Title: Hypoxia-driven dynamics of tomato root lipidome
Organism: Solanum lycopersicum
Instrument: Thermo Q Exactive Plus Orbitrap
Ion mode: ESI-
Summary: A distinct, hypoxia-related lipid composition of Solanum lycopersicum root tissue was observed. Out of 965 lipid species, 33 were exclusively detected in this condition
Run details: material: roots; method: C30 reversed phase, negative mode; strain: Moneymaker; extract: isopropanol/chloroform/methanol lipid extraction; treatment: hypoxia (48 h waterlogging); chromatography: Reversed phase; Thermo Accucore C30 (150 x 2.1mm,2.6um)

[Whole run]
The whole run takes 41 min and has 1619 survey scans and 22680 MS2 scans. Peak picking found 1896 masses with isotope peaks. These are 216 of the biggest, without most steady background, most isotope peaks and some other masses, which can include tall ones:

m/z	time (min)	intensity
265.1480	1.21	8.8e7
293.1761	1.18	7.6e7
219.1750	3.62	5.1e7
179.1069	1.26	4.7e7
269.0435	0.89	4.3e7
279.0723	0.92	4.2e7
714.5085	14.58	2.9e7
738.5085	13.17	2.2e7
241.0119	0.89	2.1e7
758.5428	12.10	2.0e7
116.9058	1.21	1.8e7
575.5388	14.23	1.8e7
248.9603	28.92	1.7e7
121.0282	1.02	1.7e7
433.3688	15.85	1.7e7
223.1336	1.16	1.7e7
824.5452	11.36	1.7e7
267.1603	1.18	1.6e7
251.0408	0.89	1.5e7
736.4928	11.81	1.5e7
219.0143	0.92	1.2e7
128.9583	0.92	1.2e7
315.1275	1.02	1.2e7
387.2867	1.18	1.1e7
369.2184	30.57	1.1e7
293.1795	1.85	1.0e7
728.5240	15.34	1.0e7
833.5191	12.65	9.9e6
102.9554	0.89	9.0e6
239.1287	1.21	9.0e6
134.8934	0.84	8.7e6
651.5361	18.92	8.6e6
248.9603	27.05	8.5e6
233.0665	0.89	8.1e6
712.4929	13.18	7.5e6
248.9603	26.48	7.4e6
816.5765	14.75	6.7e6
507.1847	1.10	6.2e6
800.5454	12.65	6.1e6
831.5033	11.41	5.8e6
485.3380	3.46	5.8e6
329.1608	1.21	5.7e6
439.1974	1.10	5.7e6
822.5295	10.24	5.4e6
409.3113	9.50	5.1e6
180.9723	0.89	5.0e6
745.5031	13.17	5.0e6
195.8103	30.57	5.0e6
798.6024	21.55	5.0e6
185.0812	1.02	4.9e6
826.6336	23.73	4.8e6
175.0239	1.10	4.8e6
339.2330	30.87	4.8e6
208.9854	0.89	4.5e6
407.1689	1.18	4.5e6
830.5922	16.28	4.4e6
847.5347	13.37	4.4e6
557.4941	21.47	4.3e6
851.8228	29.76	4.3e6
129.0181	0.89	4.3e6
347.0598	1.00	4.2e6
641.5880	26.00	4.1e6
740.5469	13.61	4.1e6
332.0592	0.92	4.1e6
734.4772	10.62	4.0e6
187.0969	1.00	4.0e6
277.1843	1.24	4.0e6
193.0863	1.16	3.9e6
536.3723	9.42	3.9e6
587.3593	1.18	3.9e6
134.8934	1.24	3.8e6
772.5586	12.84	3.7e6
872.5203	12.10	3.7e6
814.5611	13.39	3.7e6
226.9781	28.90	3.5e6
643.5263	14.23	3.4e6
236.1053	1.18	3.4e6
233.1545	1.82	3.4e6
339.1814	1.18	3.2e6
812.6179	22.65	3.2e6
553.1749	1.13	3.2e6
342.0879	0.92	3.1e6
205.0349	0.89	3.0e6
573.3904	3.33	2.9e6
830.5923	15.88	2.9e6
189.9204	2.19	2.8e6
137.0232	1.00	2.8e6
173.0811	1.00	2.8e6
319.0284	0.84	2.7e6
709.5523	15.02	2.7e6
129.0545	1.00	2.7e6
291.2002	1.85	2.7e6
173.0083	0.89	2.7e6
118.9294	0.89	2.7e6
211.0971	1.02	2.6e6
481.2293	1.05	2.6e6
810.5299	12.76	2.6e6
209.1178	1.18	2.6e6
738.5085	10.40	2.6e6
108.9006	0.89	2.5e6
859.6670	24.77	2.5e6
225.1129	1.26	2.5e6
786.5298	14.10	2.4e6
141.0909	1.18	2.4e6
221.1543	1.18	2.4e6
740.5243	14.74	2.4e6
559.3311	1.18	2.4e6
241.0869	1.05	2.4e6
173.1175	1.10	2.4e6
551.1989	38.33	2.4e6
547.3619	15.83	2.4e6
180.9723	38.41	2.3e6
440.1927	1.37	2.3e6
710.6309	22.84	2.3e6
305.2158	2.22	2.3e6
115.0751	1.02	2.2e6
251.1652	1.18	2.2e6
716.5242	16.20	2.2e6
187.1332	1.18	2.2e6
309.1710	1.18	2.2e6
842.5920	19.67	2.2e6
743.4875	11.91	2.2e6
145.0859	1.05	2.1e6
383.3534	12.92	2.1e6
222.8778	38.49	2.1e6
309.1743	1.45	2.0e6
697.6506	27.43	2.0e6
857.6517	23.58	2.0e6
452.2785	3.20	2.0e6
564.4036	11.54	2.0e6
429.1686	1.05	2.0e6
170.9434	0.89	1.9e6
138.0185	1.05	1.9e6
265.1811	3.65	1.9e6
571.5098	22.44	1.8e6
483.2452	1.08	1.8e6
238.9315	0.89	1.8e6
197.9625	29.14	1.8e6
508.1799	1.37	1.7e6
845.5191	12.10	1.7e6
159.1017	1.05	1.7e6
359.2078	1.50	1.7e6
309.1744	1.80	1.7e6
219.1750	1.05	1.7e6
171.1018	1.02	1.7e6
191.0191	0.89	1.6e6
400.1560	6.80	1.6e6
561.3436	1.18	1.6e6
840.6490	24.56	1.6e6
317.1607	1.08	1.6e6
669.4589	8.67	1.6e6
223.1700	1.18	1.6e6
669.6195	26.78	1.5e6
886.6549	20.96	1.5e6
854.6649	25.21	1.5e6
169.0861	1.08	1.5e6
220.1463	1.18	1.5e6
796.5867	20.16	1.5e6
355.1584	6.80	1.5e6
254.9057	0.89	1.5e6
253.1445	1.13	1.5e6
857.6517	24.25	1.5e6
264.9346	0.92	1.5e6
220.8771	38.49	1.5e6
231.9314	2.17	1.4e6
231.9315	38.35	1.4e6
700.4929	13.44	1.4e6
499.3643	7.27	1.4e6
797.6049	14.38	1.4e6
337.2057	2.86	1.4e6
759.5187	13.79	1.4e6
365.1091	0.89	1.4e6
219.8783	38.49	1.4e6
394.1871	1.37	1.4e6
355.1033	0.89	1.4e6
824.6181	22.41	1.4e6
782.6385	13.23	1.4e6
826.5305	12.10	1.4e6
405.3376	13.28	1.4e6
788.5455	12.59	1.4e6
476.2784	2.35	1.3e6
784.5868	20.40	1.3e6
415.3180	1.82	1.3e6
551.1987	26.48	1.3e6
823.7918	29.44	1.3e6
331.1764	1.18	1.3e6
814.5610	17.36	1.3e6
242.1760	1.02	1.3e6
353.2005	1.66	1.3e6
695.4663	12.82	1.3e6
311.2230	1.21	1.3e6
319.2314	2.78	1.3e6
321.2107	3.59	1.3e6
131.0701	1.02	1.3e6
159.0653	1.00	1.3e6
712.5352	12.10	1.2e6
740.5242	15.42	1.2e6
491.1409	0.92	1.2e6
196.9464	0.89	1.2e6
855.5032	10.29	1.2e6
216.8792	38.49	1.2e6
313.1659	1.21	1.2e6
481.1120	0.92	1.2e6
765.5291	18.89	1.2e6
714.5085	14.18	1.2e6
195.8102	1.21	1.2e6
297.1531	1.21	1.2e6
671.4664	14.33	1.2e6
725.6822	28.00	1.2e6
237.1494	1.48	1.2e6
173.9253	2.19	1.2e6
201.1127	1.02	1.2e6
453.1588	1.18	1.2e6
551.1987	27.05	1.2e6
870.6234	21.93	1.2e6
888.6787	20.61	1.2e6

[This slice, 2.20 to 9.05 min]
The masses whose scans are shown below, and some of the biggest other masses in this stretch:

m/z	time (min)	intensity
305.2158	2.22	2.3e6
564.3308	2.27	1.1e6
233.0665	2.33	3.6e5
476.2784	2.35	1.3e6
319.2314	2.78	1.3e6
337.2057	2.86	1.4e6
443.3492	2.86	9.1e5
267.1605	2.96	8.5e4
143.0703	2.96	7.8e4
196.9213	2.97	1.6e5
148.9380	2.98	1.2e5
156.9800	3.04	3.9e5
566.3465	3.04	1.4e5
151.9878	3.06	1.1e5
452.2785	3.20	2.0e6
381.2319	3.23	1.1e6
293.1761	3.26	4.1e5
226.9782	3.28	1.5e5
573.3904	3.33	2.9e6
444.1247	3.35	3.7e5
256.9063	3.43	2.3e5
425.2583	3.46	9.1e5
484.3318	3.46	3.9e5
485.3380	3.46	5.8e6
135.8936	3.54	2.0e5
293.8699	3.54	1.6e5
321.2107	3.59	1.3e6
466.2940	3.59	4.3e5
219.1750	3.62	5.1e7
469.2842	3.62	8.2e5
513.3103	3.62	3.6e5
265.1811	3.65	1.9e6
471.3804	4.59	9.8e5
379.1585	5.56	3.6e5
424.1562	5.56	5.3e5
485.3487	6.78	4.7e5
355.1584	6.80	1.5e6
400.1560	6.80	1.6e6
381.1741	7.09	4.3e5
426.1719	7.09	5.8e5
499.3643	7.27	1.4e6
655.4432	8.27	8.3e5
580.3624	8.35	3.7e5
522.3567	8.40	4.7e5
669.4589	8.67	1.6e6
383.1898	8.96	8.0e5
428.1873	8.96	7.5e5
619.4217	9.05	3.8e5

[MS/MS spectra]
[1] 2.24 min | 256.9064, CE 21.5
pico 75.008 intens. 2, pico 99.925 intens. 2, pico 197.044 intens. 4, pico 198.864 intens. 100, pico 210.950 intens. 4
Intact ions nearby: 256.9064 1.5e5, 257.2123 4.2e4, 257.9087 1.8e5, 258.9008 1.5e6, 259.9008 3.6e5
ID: Reads as inorganic or metal-containing ion. This scan alone may not settle the call. (p = 0.78)

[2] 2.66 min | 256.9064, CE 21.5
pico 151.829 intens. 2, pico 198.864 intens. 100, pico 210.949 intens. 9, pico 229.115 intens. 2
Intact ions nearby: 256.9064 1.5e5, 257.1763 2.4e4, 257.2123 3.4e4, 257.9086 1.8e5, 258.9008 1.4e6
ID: Reads as inorganic or metal-containing ion. (p = 0.65)

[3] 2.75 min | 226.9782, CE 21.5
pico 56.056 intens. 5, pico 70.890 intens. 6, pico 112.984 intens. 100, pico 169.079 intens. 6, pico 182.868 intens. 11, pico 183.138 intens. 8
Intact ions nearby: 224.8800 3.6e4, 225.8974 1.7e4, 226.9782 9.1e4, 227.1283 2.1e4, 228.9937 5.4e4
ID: Reads as inorganic or metal-containing ion. (p = 0.65)

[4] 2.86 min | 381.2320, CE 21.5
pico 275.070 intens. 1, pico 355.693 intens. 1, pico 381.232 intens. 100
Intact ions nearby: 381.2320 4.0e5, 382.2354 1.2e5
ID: Tentative composition C18H37O6S-. Another ion of the same compound would help confirm this.

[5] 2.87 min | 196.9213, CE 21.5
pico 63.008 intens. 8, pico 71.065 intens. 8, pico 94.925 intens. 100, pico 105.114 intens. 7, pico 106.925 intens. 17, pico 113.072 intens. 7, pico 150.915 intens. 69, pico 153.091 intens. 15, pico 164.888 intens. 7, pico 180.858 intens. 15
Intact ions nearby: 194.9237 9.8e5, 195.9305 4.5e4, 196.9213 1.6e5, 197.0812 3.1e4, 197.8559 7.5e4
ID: Reads as inorganic or metal-containing ion. (p = 0.80)

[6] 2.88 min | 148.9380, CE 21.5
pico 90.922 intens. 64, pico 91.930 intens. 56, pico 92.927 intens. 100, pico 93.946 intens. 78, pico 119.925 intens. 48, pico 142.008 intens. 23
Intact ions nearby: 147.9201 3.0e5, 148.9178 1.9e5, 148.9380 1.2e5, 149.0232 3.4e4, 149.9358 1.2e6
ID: Reads as inorganic or metal-containing ion. (p = 0.80) The spectrum may be mixed.

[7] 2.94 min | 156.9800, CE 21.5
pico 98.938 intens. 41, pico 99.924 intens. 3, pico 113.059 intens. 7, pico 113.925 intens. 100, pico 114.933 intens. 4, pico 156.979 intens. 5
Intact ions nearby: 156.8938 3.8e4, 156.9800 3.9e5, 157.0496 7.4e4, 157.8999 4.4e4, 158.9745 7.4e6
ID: Reads as inorganic or metal-containing ion. (p = 0.80)

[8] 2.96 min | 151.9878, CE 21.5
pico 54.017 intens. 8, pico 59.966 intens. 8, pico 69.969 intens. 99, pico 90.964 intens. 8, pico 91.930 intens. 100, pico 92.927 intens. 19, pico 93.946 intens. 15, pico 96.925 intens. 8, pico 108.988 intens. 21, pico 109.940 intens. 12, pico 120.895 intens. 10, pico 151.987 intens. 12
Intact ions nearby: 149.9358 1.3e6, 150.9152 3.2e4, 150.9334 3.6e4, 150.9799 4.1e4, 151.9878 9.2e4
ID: Reads as inorganic or metal-containing ion. (p = 0.65)

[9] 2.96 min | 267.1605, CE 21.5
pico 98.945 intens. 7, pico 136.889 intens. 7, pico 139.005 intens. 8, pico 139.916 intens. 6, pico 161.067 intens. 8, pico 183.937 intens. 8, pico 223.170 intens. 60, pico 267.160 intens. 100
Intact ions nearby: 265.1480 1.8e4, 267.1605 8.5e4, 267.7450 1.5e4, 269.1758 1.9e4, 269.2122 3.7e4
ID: Tentative composition C15H23O4-. (p = 0.86).
Fragment ions: 267.160 C15H23O4- precursor; 223.170 C14H23O2- (loss of CO2)

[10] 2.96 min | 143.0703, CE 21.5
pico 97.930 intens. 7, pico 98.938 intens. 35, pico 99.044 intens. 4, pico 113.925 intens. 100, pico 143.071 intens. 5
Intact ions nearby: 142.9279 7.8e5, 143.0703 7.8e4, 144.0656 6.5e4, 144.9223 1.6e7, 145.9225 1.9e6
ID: Reads as inorganic or metal-containing ion. (p = 0.80) The spectrum may be mixed.

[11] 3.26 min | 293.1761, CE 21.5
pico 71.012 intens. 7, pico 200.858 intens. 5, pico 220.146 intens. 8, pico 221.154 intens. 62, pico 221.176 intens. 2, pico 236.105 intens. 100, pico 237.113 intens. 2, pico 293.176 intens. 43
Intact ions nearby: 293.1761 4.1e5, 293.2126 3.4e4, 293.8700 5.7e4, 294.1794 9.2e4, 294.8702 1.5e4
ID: The ion is C17H25O4-. (p = 1.00).
Fragment ions: 293.176 C17H25O4- precursor; 236.105 C13H16O4-•; 221.154 C14H21O2- (loss of C3H4O2)

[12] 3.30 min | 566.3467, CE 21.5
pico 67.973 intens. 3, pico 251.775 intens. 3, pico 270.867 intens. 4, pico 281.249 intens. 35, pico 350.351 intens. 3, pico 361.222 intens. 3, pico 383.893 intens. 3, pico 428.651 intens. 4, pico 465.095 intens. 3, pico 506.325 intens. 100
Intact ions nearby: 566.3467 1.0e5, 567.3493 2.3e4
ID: lysophosphatidylcholine; LPC 18:1; C26H52NO7P; [M+HCOO]-.
Fragment ions: 506.325 C25H49NO7P- (loss of C2H4O2); 281.249 C18H33O2-

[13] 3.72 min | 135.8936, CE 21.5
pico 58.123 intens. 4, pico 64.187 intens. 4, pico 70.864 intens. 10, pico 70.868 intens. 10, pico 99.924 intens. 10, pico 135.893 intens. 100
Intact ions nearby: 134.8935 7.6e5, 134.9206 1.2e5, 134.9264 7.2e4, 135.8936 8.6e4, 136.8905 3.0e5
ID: Reads as inorganic or metal-containing ion. This scan alone may not settle the call. (p = 0.78)

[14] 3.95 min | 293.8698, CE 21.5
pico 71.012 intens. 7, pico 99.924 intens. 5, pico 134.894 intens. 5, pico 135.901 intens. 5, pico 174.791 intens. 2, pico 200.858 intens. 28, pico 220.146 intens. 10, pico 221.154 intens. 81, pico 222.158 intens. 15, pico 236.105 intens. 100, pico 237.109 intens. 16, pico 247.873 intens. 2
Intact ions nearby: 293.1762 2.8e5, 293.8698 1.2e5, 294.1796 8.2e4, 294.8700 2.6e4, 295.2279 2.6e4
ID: Reads as inorganic or metal-containing ion. (p = 0.80) The spectrum may be mixed.

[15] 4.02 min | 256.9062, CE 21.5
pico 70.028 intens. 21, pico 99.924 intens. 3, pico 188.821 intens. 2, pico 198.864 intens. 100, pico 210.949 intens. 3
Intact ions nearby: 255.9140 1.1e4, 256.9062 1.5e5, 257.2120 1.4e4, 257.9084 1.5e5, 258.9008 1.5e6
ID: Reads as inorganic or metal-containing ion. This scan alone may not settle the call. (p = 0.78)

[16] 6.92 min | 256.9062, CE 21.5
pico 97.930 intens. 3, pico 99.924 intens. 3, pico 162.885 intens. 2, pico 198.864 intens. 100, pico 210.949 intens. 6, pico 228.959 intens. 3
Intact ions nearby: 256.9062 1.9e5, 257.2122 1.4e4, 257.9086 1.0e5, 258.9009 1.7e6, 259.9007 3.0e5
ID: Reads as inorganic or metal-containing ion. This scan alone may not settle the call. (p = 0.78)

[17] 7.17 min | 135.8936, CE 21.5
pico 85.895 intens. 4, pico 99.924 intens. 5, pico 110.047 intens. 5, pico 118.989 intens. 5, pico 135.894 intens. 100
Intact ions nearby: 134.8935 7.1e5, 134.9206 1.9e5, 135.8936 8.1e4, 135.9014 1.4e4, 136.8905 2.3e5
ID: Reads as inorganic or metal-containing ion. This scan alone may not settle the call. (p = 0.78)

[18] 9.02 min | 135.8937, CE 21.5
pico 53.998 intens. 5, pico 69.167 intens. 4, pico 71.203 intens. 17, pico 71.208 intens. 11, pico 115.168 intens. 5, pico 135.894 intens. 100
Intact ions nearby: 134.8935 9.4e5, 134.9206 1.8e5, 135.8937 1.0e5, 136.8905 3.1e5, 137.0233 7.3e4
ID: Reads as inorganic or metal-containing ion. This scan alone may not settle the call. (p = 0.78)

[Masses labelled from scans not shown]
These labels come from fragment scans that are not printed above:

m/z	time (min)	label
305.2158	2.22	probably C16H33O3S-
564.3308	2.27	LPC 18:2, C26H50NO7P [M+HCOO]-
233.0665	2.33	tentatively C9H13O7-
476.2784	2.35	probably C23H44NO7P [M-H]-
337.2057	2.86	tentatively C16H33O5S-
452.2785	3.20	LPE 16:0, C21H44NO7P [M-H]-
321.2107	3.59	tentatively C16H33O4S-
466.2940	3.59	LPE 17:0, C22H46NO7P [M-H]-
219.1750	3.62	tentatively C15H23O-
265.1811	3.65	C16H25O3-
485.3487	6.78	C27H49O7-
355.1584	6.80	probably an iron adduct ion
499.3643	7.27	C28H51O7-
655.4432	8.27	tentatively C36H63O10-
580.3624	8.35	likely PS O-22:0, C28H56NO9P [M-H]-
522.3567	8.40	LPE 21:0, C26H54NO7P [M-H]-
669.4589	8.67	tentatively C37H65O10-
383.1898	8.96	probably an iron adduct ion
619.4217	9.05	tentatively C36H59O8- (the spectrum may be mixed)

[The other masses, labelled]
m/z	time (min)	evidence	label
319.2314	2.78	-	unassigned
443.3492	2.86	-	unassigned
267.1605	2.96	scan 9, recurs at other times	tentatively C15H23O4- (perhaps background, or a peak's tail)
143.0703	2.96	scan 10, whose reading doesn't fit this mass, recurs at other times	unassigned (perhaps background, or a peak's tail)
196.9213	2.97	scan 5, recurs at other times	probably an inorganic or metal-containing ion (perhaps background, or a peak's tail)
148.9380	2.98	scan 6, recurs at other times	probably an inorganic or metal-containing ion (perhaps background, or a peak's tail)
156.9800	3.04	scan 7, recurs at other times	probably an inorganic or metal-containing ion (perhaps background, or a peak's tail)
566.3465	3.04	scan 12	LPC 18:1, C26H52NO7P [M+HCOO]-
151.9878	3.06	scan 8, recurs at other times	probably an inorganic or metal-containing ion (perhaps background, or a peak's tail)
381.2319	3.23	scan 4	tentatively C18H37O6S-
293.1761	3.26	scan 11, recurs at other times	C17H25O4- (perhaps background, or a peak's tail)
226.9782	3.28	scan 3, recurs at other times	probably an inorganic or metal-containing ion (perhaps background, or a peak's tail)
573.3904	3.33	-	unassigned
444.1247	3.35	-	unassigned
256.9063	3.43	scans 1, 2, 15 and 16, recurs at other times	probably an inorganic or metal-containing ion (perhaps background, or a peak's tail)
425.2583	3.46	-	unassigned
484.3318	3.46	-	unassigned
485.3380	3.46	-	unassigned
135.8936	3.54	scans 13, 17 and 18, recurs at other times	probably an inorganic or metal-containing ion (perhaps background, or a peak's tail)
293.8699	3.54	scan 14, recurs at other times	probably an inorganic or metal-containing ion (perhaps background, or a peak's tail)
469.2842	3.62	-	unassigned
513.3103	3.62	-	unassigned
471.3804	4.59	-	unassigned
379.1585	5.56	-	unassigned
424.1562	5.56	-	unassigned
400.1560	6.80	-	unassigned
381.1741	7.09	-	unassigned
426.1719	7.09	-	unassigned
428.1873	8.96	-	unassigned